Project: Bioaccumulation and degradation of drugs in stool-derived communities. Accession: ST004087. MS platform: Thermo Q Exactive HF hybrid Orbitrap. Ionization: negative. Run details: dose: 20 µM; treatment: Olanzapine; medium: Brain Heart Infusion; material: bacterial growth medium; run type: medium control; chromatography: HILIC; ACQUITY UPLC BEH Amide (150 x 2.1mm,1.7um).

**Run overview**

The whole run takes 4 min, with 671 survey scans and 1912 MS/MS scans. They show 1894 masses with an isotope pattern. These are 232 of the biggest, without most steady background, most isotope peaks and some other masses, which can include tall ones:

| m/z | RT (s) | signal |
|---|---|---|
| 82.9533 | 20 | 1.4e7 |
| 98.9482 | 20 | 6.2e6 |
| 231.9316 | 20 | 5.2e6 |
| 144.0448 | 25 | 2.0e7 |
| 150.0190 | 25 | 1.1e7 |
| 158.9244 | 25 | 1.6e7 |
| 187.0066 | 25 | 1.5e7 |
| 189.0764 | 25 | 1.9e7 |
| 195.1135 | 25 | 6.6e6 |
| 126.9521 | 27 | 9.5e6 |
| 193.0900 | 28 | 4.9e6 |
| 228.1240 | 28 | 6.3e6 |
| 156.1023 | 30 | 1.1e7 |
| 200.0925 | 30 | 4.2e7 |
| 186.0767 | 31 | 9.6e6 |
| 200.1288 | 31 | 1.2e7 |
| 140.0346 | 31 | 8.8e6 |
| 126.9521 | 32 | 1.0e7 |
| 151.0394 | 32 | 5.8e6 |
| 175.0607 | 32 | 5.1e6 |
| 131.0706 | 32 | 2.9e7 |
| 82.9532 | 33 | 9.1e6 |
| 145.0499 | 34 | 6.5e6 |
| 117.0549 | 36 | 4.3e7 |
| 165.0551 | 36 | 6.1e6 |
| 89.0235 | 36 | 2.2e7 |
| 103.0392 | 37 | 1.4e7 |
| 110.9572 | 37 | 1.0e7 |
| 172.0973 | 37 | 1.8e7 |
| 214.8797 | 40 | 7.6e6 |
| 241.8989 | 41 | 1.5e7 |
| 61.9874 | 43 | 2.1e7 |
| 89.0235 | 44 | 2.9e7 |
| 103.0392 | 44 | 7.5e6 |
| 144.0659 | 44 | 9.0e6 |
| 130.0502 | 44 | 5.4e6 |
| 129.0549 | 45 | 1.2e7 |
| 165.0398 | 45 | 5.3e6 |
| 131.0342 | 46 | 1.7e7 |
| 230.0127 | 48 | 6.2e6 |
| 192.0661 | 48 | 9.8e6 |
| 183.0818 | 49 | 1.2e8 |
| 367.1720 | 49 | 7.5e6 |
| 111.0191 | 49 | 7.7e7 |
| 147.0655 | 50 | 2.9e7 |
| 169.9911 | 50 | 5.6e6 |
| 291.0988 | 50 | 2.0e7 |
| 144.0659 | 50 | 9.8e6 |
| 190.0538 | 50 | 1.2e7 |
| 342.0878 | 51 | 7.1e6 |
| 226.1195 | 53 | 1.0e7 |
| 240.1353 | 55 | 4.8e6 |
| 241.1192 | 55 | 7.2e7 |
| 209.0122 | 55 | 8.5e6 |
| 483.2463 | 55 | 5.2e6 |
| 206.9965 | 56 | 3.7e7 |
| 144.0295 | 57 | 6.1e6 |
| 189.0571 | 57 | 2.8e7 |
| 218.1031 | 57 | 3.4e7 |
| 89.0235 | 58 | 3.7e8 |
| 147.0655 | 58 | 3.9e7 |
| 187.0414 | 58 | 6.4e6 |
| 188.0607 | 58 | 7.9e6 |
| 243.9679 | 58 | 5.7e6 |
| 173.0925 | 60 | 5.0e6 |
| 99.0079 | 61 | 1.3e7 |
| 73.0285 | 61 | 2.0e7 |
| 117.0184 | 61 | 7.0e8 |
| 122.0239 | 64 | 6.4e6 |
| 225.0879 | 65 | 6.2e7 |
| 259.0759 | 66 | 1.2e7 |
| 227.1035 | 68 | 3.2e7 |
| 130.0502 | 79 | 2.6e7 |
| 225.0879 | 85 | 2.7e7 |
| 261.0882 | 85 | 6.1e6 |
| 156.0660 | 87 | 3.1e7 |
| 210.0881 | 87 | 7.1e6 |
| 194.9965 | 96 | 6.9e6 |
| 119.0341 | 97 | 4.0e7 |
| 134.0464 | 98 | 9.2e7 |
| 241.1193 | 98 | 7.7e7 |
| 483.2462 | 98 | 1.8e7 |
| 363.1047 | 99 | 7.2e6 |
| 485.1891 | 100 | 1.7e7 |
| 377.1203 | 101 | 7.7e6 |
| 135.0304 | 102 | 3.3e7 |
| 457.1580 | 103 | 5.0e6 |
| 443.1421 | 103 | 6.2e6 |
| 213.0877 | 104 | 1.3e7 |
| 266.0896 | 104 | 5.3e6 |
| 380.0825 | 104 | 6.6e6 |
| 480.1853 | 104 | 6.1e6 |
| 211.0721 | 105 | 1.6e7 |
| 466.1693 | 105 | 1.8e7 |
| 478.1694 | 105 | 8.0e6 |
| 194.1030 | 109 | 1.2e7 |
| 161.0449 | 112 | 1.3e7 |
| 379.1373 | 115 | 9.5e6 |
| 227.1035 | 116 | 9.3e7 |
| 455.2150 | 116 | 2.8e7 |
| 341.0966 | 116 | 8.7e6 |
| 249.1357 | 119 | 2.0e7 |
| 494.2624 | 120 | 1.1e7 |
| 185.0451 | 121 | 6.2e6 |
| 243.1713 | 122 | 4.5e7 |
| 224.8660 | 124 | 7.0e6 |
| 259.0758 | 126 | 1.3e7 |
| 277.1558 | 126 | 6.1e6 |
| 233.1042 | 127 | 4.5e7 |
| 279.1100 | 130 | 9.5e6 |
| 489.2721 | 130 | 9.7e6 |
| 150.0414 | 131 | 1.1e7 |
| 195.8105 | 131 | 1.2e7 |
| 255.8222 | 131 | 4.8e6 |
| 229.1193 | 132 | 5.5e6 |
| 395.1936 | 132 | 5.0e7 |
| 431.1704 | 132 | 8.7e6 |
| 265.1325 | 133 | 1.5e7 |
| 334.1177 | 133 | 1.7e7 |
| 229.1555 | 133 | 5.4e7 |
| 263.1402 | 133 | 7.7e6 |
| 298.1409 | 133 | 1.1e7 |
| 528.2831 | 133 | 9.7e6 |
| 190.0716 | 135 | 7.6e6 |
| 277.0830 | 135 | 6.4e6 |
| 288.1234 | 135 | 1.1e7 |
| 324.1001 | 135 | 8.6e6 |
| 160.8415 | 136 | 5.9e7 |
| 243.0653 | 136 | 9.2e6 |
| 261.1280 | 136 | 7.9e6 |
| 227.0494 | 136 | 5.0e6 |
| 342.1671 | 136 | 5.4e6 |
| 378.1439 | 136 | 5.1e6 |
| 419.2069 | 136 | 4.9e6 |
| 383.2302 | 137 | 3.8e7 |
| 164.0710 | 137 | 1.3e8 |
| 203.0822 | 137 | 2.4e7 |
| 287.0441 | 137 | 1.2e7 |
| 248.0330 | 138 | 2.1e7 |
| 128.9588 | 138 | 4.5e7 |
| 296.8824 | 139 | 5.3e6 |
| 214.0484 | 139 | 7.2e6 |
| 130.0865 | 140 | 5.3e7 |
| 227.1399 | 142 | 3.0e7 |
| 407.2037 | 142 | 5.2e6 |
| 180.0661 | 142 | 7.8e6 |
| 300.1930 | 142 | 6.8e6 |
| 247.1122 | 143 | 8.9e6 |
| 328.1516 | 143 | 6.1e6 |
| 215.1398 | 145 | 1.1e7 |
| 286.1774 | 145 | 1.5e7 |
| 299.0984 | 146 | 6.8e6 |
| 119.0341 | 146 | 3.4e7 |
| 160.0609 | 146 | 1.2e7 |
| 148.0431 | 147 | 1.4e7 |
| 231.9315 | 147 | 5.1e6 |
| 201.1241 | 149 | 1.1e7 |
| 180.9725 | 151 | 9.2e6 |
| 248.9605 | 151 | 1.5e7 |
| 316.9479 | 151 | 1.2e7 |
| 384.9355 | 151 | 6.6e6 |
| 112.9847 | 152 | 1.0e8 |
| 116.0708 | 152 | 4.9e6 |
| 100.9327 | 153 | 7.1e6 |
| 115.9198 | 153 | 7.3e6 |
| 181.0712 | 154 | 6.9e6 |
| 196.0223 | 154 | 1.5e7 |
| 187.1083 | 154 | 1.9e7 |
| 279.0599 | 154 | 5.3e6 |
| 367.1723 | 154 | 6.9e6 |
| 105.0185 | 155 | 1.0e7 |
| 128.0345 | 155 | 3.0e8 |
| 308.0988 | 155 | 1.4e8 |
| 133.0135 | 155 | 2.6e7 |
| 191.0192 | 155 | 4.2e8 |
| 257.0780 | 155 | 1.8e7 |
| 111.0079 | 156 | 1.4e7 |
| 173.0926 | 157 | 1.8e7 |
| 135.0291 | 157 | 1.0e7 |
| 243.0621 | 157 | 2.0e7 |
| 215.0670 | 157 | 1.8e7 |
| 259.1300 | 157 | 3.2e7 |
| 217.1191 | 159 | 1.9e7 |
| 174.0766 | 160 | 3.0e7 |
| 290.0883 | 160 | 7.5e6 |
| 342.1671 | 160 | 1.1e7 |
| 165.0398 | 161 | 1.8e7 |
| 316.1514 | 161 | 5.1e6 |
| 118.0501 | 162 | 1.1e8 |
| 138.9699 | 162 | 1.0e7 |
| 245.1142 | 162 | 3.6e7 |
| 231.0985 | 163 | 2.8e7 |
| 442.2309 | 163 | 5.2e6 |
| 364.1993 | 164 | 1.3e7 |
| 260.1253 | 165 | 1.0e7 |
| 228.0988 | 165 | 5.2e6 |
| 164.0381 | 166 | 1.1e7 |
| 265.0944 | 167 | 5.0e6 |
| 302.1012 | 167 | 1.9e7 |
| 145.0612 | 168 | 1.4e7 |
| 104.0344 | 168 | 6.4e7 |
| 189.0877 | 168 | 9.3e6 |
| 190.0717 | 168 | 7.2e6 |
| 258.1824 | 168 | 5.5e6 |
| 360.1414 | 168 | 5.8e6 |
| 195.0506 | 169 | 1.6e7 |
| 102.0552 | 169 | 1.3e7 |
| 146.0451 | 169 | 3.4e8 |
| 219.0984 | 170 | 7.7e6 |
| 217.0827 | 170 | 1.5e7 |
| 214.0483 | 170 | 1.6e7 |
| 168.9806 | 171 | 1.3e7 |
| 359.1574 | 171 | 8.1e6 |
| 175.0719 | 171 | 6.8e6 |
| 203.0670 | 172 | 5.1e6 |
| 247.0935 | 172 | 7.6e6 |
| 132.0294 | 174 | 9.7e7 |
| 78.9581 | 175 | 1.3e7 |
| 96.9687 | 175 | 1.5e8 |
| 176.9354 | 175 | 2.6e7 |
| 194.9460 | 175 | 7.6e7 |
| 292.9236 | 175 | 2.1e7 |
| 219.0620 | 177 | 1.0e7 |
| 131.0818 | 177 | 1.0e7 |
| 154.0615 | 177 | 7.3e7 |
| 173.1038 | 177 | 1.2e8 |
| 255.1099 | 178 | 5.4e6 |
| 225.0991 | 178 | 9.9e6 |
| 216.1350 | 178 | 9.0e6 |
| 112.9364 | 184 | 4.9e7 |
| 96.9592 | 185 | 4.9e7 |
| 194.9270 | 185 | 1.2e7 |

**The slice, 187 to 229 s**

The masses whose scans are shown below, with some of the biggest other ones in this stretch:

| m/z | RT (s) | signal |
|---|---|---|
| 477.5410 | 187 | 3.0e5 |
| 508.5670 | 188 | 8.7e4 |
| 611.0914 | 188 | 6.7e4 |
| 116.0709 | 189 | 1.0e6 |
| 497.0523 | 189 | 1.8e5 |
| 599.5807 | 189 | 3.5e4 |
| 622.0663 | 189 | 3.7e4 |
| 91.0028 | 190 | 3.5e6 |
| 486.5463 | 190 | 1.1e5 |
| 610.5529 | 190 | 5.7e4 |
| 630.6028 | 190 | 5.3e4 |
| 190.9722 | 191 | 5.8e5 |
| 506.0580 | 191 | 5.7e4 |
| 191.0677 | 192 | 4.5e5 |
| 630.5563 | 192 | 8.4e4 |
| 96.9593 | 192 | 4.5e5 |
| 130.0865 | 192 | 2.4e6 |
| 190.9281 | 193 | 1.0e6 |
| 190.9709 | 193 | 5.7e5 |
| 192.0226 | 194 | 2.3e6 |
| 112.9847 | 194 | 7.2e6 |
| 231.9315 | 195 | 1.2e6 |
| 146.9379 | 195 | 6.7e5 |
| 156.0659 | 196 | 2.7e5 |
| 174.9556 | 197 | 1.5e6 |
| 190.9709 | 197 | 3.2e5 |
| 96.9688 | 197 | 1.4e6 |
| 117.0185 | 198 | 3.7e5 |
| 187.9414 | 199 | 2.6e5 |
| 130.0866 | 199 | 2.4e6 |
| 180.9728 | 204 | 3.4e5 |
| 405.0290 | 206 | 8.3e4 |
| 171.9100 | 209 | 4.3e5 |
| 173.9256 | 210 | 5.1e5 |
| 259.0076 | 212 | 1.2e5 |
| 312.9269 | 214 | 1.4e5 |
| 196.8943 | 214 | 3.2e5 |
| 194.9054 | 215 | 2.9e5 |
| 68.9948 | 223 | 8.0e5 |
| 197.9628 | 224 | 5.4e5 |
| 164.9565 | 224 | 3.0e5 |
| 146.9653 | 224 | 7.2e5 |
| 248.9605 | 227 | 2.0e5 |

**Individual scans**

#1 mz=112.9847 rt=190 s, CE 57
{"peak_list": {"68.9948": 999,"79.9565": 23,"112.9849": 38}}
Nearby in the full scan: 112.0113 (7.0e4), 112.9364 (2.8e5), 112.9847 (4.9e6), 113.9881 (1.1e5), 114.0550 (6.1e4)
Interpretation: Likely Trifluoroacetic acid, O=C(O)C(F)(F)F (C2HF3O2, [M-H]-). Estimated probability 0.81. Likely class: Carboxylic acids and derivatives.
Peak assignments:
112.9849 C2F3O2- precursor
68.9948 CF3- (loss of CO2)
Possible structures for C2HF3O2 [M-H]- (probability):
81% Trifluoroacetic acid, O=C(O)C(F)(F)F
19% none of these

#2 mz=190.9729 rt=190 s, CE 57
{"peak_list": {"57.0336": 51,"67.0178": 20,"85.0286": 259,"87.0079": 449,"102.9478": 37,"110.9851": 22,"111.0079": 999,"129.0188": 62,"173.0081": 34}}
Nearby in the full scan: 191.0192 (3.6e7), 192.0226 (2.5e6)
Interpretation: No confident formula. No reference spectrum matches. The spectrum may be mixed.

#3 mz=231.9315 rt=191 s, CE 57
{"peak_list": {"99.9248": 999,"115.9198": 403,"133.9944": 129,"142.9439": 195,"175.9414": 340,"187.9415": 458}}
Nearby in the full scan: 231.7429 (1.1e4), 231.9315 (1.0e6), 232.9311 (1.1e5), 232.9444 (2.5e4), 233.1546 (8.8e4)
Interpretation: Reads as inorganic or metal-containing ion. Estimated probability 0.80.

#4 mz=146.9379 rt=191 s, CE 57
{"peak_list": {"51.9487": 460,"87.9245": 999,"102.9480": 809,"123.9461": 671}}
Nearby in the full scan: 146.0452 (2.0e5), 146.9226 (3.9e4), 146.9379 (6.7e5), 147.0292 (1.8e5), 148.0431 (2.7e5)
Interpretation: Likely iron adduct ion: FeC2H3O4-. Estimated probability 0.96.

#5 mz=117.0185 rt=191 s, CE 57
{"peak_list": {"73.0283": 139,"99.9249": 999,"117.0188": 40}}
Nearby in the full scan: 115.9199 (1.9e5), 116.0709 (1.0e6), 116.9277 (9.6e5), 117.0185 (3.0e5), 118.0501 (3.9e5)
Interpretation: The ion is C4H5O4-. The spectrum may be mixed.

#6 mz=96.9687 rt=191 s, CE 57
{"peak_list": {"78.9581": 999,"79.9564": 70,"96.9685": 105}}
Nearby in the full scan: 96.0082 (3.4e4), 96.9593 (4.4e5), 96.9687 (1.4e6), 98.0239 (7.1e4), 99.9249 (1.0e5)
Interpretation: Ion formula probably CH2ClO3-. This scan alone may not settle the call. Estimated probability 0.79.
Peak assignments:
96.9685 CH2ClO3- precursor
78.9581 CClO2- (loss of H2O)

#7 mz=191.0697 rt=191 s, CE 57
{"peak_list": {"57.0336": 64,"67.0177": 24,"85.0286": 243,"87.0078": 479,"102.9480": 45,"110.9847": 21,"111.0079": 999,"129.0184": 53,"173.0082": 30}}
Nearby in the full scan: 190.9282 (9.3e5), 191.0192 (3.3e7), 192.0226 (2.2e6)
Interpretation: Candidate ion formulas, none certain: C11H11O3-, score 0.70. If C11H11O3-: peaks explained: 111.0079 C5H3O3-, 87.0078 C3H3O3-, 85.0286 C4H5O2-, 57.0336 C3H5O-. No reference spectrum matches. The spectrum may be mixed.

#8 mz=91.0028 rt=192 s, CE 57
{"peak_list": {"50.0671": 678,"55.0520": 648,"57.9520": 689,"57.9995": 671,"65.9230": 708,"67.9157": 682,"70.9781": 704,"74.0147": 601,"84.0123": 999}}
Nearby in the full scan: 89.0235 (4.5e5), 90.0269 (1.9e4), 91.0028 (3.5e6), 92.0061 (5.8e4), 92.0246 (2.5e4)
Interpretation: Ion formula probably C2H3O4-. May be an in-source fragment. Some main peaks are unassigned, so the spectrum may be mixed.

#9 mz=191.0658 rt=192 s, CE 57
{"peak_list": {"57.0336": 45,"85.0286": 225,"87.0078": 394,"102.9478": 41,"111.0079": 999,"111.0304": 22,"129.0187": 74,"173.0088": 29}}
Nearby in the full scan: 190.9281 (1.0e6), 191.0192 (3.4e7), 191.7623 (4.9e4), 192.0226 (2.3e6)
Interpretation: Ion formula probably C6H11N2O5-. Estimated probability 0.80. The spectrum may be mixed.
Peak assignments:
129.0187 C5H5O4- (loss of CH6N2O)
111.0079 C5H3O3-
87.0078 C3H3O3- (loss of C3H8N2O2)
85.0286 C4H5O2- (loss of C2H6N2O3)
57.0336 C3H5O- (loss of C3H6N2O4)

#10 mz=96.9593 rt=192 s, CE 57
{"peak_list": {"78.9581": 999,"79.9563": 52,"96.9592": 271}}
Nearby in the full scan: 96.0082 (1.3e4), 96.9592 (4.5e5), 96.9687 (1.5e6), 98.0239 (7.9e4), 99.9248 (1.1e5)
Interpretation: Reads as inorganic or metal-containing ion. Estimated probability 0.65. The spectrum may be mixed.

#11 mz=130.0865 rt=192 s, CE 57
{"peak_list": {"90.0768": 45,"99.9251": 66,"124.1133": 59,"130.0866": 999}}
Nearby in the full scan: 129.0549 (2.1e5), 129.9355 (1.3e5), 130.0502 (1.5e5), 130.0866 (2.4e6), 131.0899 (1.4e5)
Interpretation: Ion formula probably C6H12NO2-.

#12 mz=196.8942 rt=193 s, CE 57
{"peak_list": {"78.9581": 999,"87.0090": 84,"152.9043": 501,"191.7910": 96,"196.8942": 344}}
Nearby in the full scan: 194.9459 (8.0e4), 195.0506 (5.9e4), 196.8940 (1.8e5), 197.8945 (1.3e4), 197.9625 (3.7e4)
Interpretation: Reads as inorganic or metal-containing ion. This scan alone may not settle the call. Estimated probability 0.78.

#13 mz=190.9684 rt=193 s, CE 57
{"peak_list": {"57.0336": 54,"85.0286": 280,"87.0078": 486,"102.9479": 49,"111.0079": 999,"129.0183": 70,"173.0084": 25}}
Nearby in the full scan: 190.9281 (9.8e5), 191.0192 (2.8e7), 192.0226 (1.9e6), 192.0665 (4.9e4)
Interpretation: No confident formula. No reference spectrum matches. The spectrum may be mixed.

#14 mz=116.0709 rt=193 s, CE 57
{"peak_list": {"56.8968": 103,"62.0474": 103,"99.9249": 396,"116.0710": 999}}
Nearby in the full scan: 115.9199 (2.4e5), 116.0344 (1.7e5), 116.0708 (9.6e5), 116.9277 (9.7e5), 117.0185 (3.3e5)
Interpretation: Ion formula probably C5H10NO2-.

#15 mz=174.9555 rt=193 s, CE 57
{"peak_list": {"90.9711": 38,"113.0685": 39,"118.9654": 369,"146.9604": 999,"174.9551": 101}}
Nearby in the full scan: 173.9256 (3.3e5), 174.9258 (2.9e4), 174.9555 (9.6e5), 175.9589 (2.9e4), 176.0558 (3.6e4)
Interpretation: Likely calcium adduct ion: CaC3H3O6-. Estimated probability 0.89.

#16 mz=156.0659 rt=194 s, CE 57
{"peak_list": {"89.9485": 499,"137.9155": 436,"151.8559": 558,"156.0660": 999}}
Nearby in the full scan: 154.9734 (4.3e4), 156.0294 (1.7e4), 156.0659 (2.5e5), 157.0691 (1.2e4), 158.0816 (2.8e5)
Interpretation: Ion formula probably C7H10NO3-. Some main peaks are unassigned, so the spectrum may be mixed.

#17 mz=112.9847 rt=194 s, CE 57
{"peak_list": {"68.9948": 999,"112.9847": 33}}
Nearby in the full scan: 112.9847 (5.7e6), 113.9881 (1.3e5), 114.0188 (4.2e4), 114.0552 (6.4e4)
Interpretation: Likely Trifluoroacetic acid, O=C(O)C(F)(F)F (C2HF3O2, [M-H]-). Estimated probability 0.81. Likely class: Carboxylic acids and derivatives.
Peak assignments:
112.9847 C2F3O2- precursor
68.9948 CF3- (loss of CO2)
Possible structures for C2HF3O2 [M-H]- (probability):
81% Trifluoroacetic acid, O=C(O)C(F)(F)F
19% none of these

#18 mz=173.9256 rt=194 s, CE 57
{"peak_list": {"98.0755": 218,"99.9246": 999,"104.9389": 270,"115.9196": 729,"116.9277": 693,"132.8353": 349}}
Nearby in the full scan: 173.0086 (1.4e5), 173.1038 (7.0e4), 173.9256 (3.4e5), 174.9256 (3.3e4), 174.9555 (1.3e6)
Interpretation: Reads as metal adduct ion. Estimated probability 0.86.

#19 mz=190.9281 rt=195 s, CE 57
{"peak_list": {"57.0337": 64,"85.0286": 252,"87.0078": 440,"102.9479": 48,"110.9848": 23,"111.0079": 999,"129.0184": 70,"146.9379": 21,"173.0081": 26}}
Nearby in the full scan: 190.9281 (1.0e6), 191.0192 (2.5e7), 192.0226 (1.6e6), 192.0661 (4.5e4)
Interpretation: Reads as inorganic or metal-containing ion. This scan alone may not settle the call. Estimated probability 0.78. The spectrum may be mixed.

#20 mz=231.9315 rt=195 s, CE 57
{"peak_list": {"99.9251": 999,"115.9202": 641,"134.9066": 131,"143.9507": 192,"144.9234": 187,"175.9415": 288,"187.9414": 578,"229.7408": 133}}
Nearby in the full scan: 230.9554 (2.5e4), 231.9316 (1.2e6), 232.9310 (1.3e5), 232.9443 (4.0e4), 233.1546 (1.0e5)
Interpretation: Reads as inorganic or metal-containing ion. Estimated probability 0.80.

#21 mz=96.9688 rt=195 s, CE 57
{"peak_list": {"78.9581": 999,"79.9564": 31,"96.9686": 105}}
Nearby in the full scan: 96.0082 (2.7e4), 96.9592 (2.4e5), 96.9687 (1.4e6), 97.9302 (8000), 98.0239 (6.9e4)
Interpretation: Ion formula probably CH2ClO3-. This scan alone may not settle the call. Estimated probability 0.79.
Peak assignments:
96.9686 CH2ClO3- precursor
78.9581 CClO2- (loss of H2O)

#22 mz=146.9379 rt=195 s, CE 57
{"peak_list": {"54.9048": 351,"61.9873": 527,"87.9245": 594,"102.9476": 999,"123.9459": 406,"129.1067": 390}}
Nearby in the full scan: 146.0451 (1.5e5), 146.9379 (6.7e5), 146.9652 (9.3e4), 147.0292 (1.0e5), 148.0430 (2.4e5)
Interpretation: Reads as inorganic or metal-containing ion. Estimated probability 0.80.

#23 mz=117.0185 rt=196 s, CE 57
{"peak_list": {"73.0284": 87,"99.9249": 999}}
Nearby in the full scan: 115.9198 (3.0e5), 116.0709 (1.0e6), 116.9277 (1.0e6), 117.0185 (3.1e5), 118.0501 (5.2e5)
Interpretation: The ion is C4H5O4-. The spectrum may be mixed.

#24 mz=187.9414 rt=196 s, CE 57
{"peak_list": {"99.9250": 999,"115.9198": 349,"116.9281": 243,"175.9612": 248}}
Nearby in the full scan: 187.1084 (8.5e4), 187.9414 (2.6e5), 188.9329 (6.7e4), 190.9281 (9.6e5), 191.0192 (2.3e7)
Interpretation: Reads as inorganic or metal-containing ion. Estimated probability 0.80.

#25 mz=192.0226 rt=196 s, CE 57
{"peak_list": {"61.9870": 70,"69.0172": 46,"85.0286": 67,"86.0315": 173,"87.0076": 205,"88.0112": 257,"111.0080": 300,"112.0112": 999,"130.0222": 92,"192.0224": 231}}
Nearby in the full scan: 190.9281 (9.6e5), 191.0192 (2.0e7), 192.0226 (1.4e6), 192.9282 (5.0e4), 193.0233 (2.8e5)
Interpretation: The ion is C6H7O7-. The selected precursor is its M+1 isotope peak.

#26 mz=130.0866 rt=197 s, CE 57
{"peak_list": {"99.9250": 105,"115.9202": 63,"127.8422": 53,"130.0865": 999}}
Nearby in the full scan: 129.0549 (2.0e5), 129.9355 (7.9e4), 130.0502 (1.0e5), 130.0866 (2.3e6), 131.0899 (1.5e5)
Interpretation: Ion formula probably C6H12NO2-.

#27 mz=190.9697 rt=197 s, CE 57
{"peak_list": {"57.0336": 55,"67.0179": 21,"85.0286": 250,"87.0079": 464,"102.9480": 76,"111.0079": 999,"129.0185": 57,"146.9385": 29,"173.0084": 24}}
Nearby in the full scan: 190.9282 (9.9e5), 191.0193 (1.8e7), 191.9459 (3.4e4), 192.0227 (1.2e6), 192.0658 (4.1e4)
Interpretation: No confident formula. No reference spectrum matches. The spectrum may be mixed.

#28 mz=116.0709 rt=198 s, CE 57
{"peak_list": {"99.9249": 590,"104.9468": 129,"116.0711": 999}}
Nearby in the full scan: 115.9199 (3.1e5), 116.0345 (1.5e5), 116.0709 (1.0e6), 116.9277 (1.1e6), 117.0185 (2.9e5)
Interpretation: Ion formula probably C5H10NO2-.

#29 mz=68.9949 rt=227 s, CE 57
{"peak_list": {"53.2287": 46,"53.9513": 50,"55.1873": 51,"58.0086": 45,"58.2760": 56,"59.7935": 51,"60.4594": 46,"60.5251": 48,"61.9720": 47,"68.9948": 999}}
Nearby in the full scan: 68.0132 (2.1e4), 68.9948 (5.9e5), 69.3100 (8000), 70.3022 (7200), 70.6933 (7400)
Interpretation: Reads as inorganic or metal-containing ion. Estimated probability 0.65.

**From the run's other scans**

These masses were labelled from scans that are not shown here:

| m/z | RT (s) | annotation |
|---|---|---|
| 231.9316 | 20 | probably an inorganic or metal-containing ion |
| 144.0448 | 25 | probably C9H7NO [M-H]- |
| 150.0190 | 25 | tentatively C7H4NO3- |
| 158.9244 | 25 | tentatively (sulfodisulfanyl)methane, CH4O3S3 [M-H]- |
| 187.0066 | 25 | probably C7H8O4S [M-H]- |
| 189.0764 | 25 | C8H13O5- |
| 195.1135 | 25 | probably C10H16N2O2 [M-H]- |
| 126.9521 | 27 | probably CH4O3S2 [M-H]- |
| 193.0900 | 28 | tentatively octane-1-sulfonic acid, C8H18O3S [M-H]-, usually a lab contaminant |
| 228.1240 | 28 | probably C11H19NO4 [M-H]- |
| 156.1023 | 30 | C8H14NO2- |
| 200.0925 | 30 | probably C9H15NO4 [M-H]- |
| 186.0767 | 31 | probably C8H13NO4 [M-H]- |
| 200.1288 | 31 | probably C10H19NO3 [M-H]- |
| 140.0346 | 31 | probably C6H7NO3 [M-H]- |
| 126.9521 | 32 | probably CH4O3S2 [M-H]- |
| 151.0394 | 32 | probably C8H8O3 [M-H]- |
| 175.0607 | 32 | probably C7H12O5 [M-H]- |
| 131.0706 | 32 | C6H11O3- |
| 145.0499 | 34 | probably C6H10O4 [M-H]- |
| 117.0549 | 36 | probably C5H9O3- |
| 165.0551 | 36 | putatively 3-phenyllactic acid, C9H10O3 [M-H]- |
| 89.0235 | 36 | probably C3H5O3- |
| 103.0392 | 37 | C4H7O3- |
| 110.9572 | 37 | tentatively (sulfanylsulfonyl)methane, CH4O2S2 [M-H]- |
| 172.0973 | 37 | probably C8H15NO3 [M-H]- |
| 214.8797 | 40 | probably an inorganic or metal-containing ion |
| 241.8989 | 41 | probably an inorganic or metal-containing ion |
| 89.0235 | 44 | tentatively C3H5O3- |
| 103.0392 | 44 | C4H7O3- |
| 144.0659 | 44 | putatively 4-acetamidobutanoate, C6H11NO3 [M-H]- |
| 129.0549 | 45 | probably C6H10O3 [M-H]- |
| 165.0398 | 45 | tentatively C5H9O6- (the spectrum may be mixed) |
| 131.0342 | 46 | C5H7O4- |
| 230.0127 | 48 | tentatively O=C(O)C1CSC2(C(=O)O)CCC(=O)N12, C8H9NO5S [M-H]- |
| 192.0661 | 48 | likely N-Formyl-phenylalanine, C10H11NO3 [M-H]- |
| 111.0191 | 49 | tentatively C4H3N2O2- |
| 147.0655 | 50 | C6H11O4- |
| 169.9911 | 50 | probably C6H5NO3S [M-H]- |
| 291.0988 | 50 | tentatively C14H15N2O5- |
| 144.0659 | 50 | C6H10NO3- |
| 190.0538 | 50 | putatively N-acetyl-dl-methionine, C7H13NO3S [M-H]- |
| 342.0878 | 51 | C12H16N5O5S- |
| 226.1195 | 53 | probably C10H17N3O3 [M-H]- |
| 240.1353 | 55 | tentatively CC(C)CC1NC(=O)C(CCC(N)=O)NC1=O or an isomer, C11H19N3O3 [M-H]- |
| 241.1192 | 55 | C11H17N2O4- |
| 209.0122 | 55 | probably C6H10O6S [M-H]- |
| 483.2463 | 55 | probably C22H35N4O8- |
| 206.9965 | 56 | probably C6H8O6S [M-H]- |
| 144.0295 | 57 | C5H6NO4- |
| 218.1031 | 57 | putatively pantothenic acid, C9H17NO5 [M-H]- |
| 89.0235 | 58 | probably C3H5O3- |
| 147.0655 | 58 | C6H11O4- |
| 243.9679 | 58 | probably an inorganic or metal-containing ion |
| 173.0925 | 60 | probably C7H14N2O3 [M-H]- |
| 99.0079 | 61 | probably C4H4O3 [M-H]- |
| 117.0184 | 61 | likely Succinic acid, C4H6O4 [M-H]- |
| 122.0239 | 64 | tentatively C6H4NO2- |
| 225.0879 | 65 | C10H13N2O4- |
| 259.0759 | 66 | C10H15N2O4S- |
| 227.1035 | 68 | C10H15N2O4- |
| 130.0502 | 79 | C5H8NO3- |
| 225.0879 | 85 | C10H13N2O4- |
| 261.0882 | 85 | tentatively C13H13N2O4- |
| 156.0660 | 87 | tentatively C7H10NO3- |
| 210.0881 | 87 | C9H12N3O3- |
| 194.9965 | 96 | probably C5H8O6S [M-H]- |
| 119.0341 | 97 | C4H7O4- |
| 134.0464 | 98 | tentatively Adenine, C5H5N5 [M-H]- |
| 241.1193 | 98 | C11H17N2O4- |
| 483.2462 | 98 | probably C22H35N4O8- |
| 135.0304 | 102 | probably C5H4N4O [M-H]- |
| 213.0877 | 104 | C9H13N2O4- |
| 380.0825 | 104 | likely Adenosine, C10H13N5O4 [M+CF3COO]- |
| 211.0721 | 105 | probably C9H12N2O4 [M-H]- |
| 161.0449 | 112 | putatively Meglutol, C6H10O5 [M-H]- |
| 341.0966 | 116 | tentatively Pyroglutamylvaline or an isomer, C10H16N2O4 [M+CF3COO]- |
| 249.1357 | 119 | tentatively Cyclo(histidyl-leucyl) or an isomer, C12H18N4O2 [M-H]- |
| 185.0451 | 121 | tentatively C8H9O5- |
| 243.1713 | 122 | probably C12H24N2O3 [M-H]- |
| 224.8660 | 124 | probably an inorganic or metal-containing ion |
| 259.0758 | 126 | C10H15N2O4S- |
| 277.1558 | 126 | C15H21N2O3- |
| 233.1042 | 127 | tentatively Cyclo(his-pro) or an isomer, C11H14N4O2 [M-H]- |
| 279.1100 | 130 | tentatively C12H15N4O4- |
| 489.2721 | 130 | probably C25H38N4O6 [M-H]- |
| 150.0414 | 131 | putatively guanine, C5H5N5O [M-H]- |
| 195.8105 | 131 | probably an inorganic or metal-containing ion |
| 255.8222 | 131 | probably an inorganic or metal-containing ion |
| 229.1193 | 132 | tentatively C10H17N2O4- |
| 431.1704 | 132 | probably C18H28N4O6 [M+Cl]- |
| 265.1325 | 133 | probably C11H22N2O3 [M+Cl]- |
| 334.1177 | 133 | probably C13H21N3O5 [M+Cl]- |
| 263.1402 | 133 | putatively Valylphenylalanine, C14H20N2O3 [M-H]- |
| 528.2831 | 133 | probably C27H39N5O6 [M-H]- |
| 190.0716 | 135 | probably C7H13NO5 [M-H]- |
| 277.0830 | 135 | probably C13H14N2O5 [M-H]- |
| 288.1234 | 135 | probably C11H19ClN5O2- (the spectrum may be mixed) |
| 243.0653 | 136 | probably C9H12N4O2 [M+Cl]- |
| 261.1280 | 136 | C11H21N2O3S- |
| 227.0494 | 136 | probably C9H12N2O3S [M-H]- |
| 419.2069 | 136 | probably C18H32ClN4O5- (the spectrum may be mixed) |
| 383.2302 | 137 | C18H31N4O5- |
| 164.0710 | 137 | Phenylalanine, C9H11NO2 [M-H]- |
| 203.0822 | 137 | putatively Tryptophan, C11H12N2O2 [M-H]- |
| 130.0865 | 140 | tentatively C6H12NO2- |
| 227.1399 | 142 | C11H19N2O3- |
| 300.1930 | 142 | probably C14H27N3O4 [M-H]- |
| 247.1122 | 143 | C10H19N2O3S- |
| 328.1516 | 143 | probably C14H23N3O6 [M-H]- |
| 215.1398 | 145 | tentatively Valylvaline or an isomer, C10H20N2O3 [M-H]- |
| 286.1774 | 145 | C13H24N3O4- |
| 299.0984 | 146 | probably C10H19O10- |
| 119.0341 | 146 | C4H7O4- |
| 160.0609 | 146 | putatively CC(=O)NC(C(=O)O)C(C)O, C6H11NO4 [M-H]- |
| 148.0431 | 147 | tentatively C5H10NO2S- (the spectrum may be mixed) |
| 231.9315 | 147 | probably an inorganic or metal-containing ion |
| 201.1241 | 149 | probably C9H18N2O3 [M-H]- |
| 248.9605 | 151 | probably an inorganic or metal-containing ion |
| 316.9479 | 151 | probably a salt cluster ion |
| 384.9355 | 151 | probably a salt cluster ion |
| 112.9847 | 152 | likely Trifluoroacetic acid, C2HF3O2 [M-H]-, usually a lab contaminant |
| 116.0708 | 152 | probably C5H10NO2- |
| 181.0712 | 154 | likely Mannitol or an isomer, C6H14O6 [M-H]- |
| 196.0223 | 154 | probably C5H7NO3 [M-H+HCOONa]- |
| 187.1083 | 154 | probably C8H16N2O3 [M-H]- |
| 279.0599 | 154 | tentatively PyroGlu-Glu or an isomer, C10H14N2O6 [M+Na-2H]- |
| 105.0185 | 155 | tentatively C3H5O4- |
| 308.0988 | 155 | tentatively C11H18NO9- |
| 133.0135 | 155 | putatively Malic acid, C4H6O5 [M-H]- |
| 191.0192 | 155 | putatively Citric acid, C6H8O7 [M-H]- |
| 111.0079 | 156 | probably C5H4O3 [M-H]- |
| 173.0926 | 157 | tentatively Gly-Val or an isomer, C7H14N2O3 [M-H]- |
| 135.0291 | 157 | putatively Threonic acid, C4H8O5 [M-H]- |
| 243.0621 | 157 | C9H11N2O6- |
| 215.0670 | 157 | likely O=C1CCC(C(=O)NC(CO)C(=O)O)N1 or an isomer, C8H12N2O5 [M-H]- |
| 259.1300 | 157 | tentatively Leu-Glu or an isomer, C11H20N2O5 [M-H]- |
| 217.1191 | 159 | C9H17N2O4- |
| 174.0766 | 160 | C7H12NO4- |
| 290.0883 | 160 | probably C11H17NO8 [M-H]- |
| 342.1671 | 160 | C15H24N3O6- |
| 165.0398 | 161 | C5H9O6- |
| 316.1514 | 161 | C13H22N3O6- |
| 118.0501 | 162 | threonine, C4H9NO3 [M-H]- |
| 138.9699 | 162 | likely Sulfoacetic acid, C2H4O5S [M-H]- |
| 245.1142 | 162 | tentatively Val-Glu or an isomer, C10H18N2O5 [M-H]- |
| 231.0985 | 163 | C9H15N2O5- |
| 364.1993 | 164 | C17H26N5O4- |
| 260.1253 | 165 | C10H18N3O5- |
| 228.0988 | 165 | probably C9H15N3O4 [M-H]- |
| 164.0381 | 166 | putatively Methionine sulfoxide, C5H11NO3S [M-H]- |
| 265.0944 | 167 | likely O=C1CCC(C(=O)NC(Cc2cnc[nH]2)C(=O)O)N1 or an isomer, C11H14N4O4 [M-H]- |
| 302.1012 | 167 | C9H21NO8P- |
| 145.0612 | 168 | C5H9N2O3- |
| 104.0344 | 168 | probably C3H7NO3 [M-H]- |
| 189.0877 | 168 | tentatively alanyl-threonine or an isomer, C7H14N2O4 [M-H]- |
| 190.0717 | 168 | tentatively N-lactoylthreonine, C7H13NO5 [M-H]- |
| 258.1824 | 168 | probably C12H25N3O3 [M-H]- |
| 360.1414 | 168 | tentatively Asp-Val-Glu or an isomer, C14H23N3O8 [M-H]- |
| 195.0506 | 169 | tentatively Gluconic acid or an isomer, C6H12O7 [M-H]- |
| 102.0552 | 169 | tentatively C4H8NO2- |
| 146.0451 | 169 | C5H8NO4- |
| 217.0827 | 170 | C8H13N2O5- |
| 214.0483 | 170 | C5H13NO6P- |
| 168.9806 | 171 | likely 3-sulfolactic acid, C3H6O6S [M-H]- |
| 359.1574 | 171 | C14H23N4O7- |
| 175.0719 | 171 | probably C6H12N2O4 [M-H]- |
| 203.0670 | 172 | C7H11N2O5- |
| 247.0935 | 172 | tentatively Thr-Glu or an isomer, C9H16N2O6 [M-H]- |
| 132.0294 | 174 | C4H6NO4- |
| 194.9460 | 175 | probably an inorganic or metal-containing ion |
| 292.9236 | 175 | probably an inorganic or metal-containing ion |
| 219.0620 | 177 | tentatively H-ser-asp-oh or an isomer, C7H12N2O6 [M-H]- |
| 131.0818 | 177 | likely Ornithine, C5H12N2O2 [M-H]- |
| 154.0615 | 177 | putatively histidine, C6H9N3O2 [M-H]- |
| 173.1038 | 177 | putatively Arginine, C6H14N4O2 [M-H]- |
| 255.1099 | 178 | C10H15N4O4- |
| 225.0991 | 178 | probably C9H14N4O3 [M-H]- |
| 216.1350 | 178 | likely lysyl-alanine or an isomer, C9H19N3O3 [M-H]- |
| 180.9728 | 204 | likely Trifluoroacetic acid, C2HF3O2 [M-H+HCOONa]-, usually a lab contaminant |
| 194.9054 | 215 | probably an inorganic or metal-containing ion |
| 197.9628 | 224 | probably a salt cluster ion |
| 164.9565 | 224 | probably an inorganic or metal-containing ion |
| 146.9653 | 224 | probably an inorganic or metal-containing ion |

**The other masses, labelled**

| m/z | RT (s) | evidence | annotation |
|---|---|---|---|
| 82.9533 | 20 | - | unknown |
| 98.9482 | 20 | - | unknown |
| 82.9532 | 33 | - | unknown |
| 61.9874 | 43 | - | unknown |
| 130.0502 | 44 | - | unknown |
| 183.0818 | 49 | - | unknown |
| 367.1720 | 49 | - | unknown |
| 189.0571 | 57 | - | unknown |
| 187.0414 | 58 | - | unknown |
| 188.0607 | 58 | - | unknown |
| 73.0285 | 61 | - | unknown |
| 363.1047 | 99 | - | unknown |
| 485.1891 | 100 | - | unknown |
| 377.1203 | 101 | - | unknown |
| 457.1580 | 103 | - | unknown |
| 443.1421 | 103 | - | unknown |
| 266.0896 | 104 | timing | probably [M-H]- of the molecule that gives 380.0825 (likely Adenosine) |
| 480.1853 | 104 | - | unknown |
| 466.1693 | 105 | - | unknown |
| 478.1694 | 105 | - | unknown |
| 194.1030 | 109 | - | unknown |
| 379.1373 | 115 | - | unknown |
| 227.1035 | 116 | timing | probably [M-H]- of the molecule that gives 341.0966 (tentatively Pyroglutamylvaline or an isomer) |
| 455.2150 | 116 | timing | probably [2M-H]- of the molecule that gives 341.0966 (tentatively Pyroglutamylvaline or an isomer) |
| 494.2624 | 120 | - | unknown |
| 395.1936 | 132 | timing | probably [M-H]- of the molecule that gives 431.1704 (C18H28N4O6) |
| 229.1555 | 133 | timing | probably [M-H]- of the molecule that gives 265.1325 (C11H22N2O3) |
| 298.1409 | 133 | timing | probably [M-H]- of the molecule that gives 334.1177 (C13H21N3O5) |
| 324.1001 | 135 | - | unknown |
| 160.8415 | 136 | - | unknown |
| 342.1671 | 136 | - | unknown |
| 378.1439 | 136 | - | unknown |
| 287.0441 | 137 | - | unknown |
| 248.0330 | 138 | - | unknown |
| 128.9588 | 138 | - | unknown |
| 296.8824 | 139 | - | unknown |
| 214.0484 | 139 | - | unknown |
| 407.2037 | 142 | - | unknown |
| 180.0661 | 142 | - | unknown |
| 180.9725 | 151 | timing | probably [M-H+HCOONa]- of the molecule that gives 112.9847 (likely Trifluoroacetic acid), usually a lab contaminant |
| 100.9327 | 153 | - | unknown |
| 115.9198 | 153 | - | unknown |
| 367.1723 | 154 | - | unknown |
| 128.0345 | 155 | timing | probably [M-H]- of the molecule that gives 196.0223 (C5H7NO3) |
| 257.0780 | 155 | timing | probably [M-H]- of the molecule that gives 279.0599 (tentatively PyroGlu-Glu or an isomer) |
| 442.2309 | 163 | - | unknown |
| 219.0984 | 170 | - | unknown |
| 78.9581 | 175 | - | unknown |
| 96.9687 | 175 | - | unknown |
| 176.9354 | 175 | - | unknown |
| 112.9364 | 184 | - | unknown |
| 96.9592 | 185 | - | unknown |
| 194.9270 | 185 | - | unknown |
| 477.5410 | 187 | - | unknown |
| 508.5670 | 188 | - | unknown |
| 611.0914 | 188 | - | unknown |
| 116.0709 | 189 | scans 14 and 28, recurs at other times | tentatively C5H10NO2- (perhaps background, or a peak's tail) |
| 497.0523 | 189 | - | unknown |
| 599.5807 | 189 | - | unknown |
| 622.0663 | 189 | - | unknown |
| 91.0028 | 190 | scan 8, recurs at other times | tentatively C2H3O4- (the spectrum may be mixed) (perhaps background, or a peak's tail) |
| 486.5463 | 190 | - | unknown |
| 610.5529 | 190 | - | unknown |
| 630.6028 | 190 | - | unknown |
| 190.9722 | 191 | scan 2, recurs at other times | unknown (perhaps background, or a peak's tail) |
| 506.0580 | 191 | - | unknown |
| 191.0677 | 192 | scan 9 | tentatively C6H11N2O5- (the spectrum may be mixed) |
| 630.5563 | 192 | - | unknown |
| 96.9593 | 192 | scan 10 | probably an inorganic or metal-containing ion |
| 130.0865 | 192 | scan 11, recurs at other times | tentatively C6H12NO2- (perhaps background, or a peak's tail) |
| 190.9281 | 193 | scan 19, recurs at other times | probably an inorganic or metal-containing ion (perhaps background, or a peak's tail) |
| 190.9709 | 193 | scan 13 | unknown |
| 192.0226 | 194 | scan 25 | perhaps an isotope peak of C6H7O7- |
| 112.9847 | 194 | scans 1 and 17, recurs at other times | likely Trifluoroacetic acid, C2HF3O2 [M-H]-, usually a lab contaminant (perhaps background, or a peak's tail) |
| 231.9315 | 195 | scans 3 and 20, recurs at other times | probably an inorganic or metal-containing ion (perhaps background, or a peak's tail) |
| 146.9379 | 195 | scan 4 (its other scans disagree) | probably an iron adduct ion |
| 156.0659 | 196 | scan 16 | tentatively C7H10NO3- (the spectrum may be mixed) |
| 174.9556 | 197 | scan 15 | probably a calcium adduct ion |
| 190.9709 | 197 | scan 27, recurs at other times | unknown (perhaps background, or a peak's tail) |
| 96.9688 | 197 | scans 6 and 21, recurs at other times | tentatively CH2ClO3- (perhaps background, or a peak's tail) |
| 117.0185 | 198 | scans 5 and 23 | probably C4H5O4- (the spectrum may be mixed) |
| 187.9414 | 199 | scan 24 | probably an inorganic or metal-containing ion |
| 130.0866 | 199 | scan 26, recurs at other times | tentatively C6H12NO2- (perhaps background, or a peak's tail) |
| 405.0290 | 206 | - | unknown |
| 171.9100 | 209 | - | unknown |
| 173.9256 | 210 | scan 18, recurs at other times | probably a metal adduct ion (perhaps background, or a peak's tail) |
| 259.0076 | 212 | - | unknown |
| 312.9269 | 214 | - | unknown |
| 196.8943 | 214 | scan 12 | probably an inorganic or metal-containing ion |
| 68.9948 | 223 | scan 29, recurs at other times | probably an inorganic or metal-containing ion (perhaps background, or a peak's tail) |
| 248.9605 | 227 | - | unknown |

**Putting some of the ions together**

- At 104 s, 2 masses probably come from one molecule, likely Adenosine (C10H13N5O4): 380.0825 [M+CF3COO]- and 266.0896 [M-H]-.
- At 116 s, 3 masses probably come from one molecule, tentatively Pyroglutamylvaline or an isomer (C10H16N2O4): 341.0966 [M+CF3COO]-, 227.1035 [M-H]- and 455.2150 [2M-H]-.
- At 132 s, 2 masses probably come from one molecule, C18H28N4O6: 431.1704 [M+Cl]- and 395.1936 [M-H]-.
- At 133 s, 2 masses probably come from one molecule, C13H21N3O5: 334.1177 [M+Cl]- and 298.1409 [M-H]-.
- At 133 s, 2 masses probably come from one molecule, C11H22N2O3: 265.1325 [M+Cl]- and 229.1555 [M-H]-.
- At 152 s, 2 masses probably come from one molecule, likely Trifluoroacetic acid (C2HF3O2), usually a lab contaminant: 112.9847 [M-H]- and 180.9725 [M-H+HCOONa]-.
- At 154 s, 2 masses probably come from one molecule, C5H7NO3: 196.0223 [M-H+HCOONa]- and 128.0345 [M-H]-.
- At 154 s, 2 masses probably come from one molecule, tentatively PyroGlu-Glu or an isomer (C10H14N2O6): 279.0599 [M+Na-2H]- and 257.0780 [M-H]-.